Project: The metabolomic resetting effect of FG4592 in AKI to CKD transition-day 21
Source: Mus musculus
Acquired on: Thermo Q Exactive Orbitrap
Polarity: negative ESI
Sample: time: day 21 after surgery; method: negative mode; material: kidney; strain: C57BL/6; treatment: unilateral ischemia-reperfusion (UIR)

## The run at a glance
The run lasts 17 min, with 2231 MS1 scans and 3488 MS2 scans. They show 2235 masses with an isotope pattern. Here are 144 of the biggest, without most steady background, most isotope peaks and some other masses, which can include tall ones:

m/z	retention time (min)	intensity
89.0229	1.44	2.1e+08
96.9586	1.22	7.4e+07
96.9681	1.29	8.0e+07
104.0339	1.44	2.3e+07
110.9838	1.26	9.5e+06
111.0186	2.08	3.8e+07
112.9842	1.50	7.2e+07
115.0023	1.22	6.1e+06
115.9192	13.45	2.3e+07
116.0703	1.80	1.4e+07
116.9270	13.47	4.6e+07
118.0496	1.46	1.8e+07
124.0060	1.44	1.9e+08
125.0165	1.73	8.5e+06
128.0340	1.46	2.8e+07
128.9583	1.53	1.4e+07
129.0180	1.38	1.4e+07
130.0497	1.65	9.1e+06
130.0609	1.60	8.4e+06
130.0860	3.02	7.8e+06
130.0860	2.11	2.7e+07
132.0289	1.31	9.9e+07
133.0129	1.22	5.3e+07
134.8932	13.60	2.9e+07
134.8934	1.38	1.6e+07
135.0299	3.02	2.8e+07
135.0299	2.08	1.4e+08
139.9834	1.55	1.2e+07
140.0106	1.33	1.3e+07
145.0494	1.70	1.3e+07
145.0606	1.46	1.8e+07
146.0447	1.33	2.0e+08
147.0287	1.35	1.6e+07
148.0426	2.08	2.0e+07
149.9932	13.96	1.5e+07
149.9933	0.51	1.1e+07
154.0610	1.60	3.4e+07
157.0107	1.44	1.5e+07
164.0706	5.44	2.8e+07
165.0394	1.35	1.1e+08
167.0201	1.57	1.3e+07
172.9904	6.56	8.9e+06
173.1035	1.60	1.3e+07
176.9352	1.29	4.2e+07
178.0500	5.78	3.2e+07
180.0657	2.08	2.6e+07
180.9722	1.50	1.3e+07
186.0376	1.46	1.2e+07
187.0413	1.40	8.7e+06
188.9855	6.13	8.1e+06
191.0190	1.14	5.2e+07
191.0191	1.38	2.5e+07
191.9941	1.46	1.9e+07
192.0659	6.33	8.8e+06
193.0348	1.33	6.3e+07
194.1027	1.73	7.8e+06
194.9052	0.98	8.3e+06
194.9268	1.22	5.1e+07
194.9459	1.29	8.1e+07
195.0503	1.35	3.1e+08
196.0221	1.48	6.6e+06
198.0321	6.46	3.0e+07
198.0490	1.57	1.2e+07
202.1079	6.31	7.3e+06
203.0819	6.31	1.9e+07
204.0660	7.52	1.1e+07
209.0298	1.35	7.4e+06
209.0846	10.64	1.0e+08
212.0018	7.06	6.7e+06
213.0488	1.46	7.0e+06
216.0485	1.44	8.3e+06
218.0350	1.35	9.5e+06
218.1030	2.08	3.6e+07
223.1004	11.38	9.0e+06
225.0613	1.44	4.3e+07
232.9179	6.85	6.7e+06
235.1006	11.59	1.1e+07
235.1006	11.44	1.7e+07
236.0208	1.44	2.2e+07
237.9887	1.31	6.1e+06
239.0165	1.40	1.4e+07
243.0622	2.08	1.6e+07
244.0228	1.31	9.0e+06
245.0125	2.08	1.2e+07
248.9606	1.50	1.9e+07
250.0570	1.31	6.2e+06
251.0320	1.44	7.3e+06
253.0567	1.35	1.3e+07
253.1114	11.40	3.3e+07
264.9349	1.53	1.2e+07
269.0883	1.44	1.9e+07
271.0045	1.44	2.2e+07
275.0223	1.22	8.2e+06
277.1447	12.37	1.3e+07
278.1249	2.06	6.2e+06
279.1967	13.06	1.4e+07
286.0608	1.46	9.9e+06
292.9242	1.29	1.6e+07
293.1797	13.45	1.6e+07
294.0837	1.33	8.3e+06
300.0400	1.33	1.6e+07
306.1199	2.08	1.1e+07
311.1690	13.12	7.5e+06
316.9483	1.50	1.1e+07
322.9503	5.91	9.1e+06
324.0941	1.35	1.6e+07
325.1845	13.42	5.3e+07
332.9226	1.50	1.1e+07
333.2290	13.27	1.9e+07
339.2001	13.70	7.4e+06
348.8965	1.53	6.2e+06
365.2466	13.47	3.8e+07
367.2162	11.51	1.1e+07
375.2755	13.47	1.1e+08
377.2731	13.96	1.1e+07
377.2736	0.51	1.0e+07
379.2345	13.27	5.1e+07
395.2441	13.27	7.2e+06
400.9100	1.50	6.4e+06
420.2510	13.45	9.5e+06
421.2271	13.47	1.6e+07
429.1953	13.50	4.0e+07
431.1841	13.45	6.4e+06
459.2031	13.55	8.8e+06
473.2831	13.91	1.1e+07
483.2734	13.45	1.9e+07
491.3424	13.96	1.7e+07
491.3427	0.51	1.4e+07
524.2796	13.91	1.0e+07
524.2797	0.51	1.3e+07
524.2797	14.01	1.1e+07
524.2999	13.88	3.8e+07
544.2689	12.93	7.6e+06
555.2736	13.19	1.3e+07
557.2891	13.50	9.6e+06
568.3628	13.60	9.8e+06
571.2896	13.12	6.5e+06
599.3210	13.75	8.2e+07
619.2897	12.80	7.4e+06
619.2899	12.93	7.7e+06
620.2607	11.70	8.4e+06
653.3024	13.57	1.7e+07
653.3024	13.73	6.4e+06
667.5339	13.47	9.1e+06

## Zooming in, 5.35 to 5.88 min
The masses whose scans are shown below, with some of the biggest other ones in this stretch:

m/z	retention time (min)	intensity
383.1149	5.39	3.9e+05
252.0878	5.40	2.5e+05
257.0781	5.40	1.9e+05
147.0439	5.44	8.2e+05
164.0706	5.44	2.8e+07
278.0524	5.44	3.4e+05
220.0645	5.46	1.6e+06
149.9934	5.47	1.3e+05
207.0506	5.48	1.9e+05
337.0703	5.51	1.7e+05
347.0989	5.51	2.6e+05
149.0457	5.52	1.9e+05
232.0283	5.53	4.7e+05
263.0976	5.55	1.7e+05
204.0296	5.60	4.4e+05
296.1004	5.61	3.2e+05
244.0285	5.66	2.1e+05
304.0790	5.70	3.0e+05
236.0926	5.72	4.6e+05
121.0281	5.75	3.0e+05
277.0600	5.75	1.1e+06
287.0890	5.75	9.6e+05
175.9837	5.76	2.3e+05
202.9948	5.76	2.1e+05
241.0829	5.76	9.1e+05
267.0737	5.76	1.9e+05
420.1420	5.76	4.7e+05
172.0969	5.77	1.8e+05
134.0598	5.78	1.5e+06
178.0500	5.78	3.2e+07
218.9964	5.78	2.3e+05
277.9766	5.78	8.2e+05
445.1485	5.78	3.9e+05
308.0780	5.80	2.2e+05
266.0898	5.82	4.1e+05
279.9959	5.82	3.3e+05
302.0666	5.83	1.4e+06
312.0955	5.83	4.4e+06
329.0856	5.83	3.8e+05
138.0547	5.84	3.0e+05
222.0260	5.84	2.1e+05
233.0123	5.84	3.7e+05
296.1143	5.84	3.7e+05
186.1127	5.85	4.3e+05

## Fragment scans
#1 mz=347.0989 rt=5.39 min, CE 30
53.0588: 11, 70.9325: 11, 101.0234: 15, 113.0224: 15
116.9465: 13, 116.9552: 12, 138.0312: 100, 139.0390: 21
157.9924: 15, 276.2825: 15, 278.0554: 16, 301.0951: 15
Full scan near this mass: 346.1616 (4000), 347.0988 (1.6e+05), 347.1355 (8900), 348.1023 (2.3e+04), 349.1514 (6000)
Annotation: The ion is C14H19O10-. A better scan would help confirm this.
Fragment ions:
- 139.0390 C7H7O3-
- 113.0224 C5H5O3-
- 101.0234 C4H5O3-

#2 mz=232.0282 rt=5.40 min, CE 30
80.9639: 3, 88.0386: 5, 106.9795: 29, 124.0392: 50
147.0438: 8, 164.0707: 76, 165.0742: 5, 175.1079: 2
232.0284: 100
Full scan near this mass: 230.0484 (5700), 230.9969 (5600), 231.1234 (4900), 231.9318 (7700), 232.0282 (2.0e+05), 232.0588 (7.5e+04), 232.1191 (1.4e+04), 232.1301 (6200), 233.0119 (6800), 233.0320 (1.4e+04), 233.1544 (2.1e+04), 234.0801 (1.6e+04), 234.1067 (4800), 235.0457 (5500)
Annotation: Best ion formula, uncertain: C8H10NO5S-.
Fragment ions:
- 232.0284 C8H10NO5S- precursor
- 124.0392 C6H6NO2-
- 106.9795 C2H3O3S-
- 88.0386 C3H6NO2-

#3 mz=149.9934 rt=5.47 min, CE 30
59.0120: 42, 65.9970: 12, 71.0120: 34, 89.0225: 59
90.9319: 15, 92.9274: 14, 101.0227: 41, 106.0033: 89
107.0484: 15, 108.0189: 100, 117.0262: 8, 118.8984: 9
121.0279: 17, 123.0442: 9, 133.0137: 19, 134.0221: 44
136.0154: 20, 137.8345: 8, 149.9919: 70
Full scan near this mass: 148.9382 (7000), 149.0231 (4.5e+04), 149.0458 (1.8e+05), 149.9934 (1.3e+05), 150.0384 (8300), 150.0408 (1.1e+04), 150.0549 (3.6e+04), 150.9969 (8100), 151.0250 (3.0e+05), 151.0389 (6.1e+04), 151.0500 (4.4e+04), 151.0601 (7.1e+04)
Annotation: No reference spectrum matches. No confident formula. Precursor loses CO2 to 106.0033. Low-mass fragments fit 89.0225 C3H5O3-, 71.0120 C3H3O2-, 59.0120 C2H3O2-. Possible markers: 89.0225 (lactate).

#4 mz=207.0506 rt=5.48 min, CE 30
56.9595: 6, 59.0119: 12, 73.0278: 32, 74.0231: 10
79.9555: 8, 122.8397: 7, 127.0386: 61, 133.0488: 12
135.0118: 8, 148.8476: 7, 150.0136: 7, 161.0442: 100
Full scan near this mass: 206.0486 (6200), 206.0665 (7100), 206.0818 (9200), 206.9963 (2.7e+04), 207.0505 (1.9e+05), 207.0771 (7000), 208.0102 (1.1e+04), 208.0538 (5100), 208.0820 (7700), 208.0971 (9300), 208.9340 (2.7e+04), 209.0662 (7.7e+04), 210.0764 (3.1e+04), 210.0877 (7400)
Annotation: The ion is C7H11O7-. A better scan would help confirm this.
Fragment ions:
- 161.0442 C6H9O5-
- 133.0488 C5H9O4-
- 127.0386 C6H7O3-
- 73.0278 C3H5O2-
- 59.0119 C2H3O2-

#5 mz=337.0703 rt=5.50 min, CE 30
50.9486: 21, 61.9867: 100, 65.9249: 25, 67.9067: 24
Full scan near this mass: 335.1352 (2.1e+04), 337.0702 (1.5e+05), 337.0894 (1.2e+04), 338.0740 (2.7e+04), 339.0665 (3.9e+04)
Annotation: Likely inorganic or metal-containing ion.

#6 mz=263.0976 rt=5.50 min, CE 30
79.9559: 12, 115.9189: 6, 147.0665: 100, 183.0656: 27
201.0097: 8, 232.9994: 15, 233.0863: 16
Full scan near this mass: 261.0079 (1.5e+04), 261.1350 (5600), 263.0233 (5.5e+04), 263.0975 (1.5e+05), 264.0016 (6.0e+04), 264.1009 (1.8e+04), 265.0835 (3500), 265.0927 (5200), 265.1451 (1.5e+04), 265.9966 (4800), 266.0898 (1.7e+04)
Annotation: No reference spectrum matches. Formula candidates: C12H15N4OS- 0.14. Precursor loses CH2O to 233.0863.

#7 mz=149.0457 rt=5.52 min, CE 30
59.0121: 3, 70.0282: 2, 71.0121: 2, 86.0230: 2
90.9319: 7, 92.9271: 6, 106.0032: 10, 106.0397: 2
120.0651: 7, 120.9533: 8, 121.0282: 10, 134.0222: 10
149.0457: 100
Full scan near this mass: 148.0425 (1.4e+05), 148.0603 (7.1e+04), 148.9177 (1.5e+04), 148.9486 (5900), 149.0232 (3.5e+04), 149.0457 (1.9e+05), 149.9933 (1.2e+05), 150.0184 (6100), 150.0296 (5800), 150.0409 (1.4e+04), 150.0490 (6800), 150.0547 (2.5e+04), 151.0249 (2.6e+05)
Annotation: Best ion formula, uncertain: C6H5N4O-.
Fragment ions:
- 149.0457 C6H5N4O- precursor
- 106.0397 C5H4N3-
- 106.0032 C4N3O-

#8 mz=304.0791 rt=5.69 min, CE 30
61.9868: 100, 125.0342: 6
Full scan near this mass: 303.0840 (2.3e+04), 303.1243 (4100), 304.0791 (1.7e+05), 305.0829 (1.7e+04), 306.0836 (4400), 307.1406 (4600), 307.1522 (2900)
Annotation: Best ion formula, uncertain: C13H15NNaO6-. Another ion of the same compound would help confirm this.

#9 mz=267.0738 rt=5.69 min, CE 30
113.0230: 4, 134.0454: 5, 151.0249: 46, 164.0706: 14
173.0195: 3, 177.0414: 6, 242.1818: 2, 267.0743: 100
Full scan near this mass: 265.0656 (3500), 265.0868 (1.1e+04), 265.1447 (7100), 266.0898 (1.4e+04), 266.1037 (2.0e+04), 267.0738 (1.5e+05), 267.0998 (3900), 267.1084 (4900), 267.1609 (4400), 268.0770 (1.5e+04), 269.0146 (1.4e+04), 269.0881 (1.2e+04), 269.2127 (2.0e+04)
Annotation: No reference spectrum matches. Formula candidates: C8H16N2O6P- 0.37; C10H11N4O5- 0.31.

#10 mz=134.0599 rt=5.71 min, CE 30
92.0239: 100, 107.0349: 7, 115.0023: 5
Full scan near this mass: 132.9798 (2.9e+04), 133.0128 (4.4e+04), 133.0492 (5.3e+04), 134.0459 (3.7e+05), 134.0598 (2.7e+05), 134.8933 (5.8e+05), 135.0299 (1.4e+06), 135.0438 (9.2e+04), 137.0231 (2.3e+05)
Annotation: Best ion formula, uncertain: C8H8NO-. The spectrum may be mixed.

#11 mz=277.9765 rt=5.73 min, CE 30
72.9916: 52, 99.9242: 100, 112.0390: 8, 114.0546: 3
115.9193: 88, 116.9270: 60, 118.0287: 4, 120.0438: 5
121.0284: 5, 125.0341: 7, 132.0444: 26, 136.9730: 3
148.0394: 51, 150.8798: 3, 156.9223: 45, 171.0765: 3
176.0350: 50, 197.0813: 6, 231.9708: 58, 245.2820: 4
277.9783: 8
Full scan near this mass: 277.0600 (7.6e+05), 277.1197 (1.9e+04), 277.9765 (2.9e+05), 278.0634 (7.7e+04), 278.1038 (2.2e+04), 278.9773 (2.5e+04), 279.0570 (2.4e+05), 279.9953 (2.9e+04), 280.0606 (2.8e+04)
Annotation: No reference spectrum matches. No confident formula. Precursor loses CH2O2 to 231.9708. Low-mass fragments fit 72.9916 C2HO3-.

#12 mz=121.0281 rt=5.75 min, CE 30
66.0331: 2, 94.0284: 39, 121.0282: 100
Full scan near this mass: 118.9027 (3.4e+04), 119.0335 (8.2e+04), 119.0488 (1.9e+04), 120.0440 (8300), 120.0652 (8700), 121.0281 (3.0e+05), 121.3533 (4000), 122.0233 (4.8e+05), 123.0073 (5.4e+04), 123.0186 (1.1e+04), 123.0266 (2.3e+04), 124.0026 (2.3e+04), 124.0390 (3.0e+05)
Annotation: Best ion formula, uncertain: C7H5O2-.

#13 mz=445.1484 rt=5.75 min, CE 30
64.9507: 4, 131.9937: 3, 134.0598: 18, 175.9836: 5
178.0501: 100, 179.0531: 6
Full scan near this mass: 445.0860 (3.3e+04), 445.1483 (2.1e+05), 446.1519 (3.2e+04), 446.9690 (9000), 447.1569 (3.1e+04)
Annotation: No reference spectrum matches. Formula candidates: C18H25N2O11- 0.09.

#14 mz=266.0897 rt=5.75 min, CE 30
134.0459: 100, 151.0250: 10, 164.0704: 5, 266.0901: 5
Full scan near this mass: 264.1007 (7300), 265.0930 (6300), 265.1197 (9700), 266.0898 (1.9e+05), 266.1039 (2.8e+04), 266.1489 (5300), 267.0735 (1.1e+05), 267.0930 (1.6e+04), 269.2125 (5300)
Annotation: Tentatively Adenosine, Nc1ncnc2c1ncn2C1OC(CO)C(O)C1O (C10H13N5O4, [M-H]-). Another ion of the same compound would help confirm this.
Fragment ions:
- 266.0901 C10H12N5O4- precursor
- 151.0250 C5H3N4O2-
- 134.0459 C5H4N5-

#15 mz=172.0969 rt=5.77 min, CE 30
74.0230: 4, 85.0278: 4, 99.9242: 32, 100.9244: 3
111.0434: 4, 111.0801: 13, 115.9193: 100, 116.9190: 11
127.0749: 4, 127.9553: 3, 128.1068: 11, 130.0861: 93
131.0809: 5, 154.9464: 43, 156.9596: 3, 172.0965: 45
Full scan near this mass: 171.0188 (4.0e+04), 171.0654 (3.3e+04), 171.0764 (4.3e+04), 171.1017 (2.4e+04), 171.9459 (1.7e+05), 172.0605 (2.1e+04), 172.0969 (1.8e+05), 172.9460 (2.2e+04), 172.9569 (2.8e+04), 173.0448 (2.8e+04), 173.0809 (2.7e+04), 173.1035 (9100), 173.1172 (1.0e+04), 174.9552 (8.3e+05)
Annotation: Likely formula C8H15NO3 ([M-H]-, ion C8H14NO3-). The spectrum may be mixed.

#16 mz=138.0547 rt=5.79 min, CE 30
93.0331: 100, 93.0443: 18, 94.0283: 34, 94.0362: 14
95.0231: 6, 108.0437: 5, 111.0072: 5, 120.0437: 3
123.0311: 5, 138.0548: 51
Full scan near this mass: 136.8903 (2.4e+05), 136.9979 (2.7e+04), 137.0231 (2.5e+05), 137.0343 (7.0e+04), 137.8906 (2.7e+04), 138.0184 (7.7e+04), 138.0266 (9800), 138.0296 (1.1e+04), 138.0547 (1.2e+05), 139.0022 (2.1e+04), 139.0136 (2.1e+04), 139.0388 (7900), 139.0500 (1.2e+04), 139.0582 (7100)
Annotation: Likely formula C7H9NO2 ([M-H]-, ion C7H8NO2-). The spectrum may be mixed.
Fragment ions:
- 138.0548 C7H8NO2- precursor
- 108.0437 C6H6NO-
- 94.0283 C5H4NO-
- 93.0331 C6H5O-
Ranked candidates for C7H9NO2 [M-H]-:
- 3,4-Dihydroxybenzylamine, NCc1ccc(O)c(O)c1 10%
- not listed 90%

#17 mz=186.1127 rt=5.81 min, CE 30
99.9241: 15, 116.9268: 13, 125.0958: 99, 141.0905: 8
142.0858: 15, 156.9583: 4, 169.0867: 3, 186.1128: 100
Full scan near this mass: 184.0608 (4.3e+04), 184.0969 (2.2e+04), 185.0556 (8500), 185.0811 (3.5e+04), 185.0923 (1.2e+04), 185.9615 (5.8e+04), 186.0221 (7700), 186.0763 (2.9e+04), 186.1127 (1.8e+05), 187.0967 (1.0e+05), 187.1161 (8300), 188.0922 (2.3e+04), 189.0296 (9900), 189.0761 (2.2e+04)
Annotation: Tentatively 9-amino-9-oxononanoic acid, NC(=O)CCCCCCCC(=O)O (C9H17NO3, [M-H]-).
Fragment ions:
- 186.1128 C9H16NO3- precursor
- 142.0858 C7H12NO2-
- 141.0905 C8H13O2-
- 125.0958 C8H13O-
Ranked candidates for C9H17NO3 [M-H]-:
- 9-amino-9-oxononanoic acid, NC(=O)CCCCCCCC(=O)O 56%
- 8-amino-2-methyl-8-oxooctanoic acid, CC(CCCCCC(N)=O)C(=O)O 4%
- not listed 40%

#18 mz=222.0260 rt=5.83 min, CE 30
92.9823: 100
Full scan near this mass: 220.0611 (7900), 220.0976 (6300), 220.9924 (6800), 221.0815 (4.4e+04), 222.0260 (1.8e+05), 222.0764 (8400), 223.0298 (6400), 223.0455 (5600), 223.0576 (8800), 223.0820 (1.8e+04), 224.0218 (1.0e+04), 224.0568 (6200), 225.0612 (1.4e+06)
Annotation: Best ion formula, uncertain: C7H12NO3S2-.
Fragment ions:
- 92.9823 C2H5S2-
Ranked candidates for C7H13NO3S2 [M-H]-:
- Bucillamine, CC(C)(S)C(=O)NC(CS)C(=O)O 10%
- not listed 90%

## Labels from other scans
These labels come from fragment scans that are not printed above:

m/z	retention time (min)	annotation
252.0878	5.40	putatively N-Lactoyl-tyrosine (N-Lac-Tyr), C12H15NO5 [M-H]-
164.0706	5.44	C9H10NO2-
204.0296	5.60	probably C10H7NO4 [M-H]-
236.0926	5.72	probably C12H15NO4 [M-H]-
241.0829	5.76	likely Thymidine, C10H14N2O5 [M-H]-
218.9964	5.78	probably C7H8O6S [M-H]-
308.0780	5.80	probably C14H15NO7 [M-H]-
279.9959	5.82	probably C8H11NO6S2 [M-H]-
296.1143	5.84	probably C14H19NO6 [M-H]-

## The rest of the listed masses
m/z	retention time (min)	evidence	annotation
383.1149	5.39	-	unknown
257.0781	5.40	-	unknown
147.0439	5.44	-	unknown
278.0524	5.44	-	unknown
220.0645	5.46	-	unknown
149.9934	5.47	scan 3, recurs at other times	unknown (perhaps background, or a peak's tail)
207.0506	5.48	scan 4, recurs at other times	probably C7H11O7- (perhaps background, or a peak's tail)
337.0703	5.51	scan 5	probably an inorganic or metal-containing ion
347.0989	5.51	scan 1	probably C14H19O10-
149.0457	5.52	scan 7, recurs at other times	tentatively C6H5N4O- (perhaps background, or a peak's tail)
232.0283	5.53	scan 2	tentatively C8H10NO5S-
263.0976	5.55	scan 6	unknown
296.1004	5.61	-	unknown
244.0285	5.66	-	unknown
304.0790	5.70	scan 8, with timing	probably [M-H+HCOONa]- of the molecule that gives 236.0926 (C12H15NO4)
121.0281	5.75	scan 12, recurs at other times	tentatively C7H5O2- (perhaps background, or a peak's tail)
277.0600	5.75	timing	probably [M+Cl]- of the molecule that gives 241.0829 (likely Thymidine)
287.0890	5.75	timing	probably [M+HCOO]- of the molecule that gives 241.0829 (likely Thymidine)
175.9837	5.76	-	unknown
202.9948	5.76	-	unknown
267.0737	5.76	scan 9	unknown
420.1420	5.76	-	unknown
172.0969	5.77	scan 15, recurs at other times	probably C8H15NO3 [M-H]- (the spectrum may be mixed) (perhaps background, or a peak's tail)
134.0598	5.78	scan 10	tentatively C8H8NO- (the spectrum may be mixed)
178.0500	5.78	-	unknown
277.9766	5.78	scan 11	unknown
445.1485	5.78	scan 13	unknown
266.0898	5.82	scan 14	tentatively Adenosine, C10H13N5O4 [M-H]-
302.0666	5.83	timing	probably [M+Cl]- of the molecule that gives 266.0898 (tentatively Adenosine)
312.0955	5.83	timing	probably [M+HCOO]- of the molecule that gives 266.0898 (tentatively Adenosine)
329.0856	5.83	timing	probably [M+NO3]- of the molecule that gives 266.0898 (tentatively Adenosine)
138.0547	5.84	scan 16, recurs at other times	probably C7H9NO2 [M-H]- (the spectrum may be mixed) (perhaps background, or a peak's tail)
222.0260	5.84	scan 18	tentatively C7H12NO3S2-
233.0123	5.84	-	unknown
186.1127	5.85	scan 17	tentatively 9-amino-9-oxononanoic acid, C9H17NO3 [M-H]-

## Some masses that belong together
- At 5.72 min, 2 masses probably come from one molecule, C12H15NO4: 236.0926 [M-H]- and 304.0790 [M-H+HCOONa]-.
- At 5.76 min, 3 masses probably come from one molecule, likely Thymidine (C10H14N2O5): 241.0829 [M-H]-, 287.0890 [M+HCOO]- and 277.0600 [M+Cl]-.
- At 5.82 min, 4 masses probably come from one molecule, tentatively Adenosine (C10H13N5O4): 266.0898 [M-H]-, 312.0955 [M+HCOO]-, 302.0666 [M+Cl]- and 329.0856 [M+NO3]-.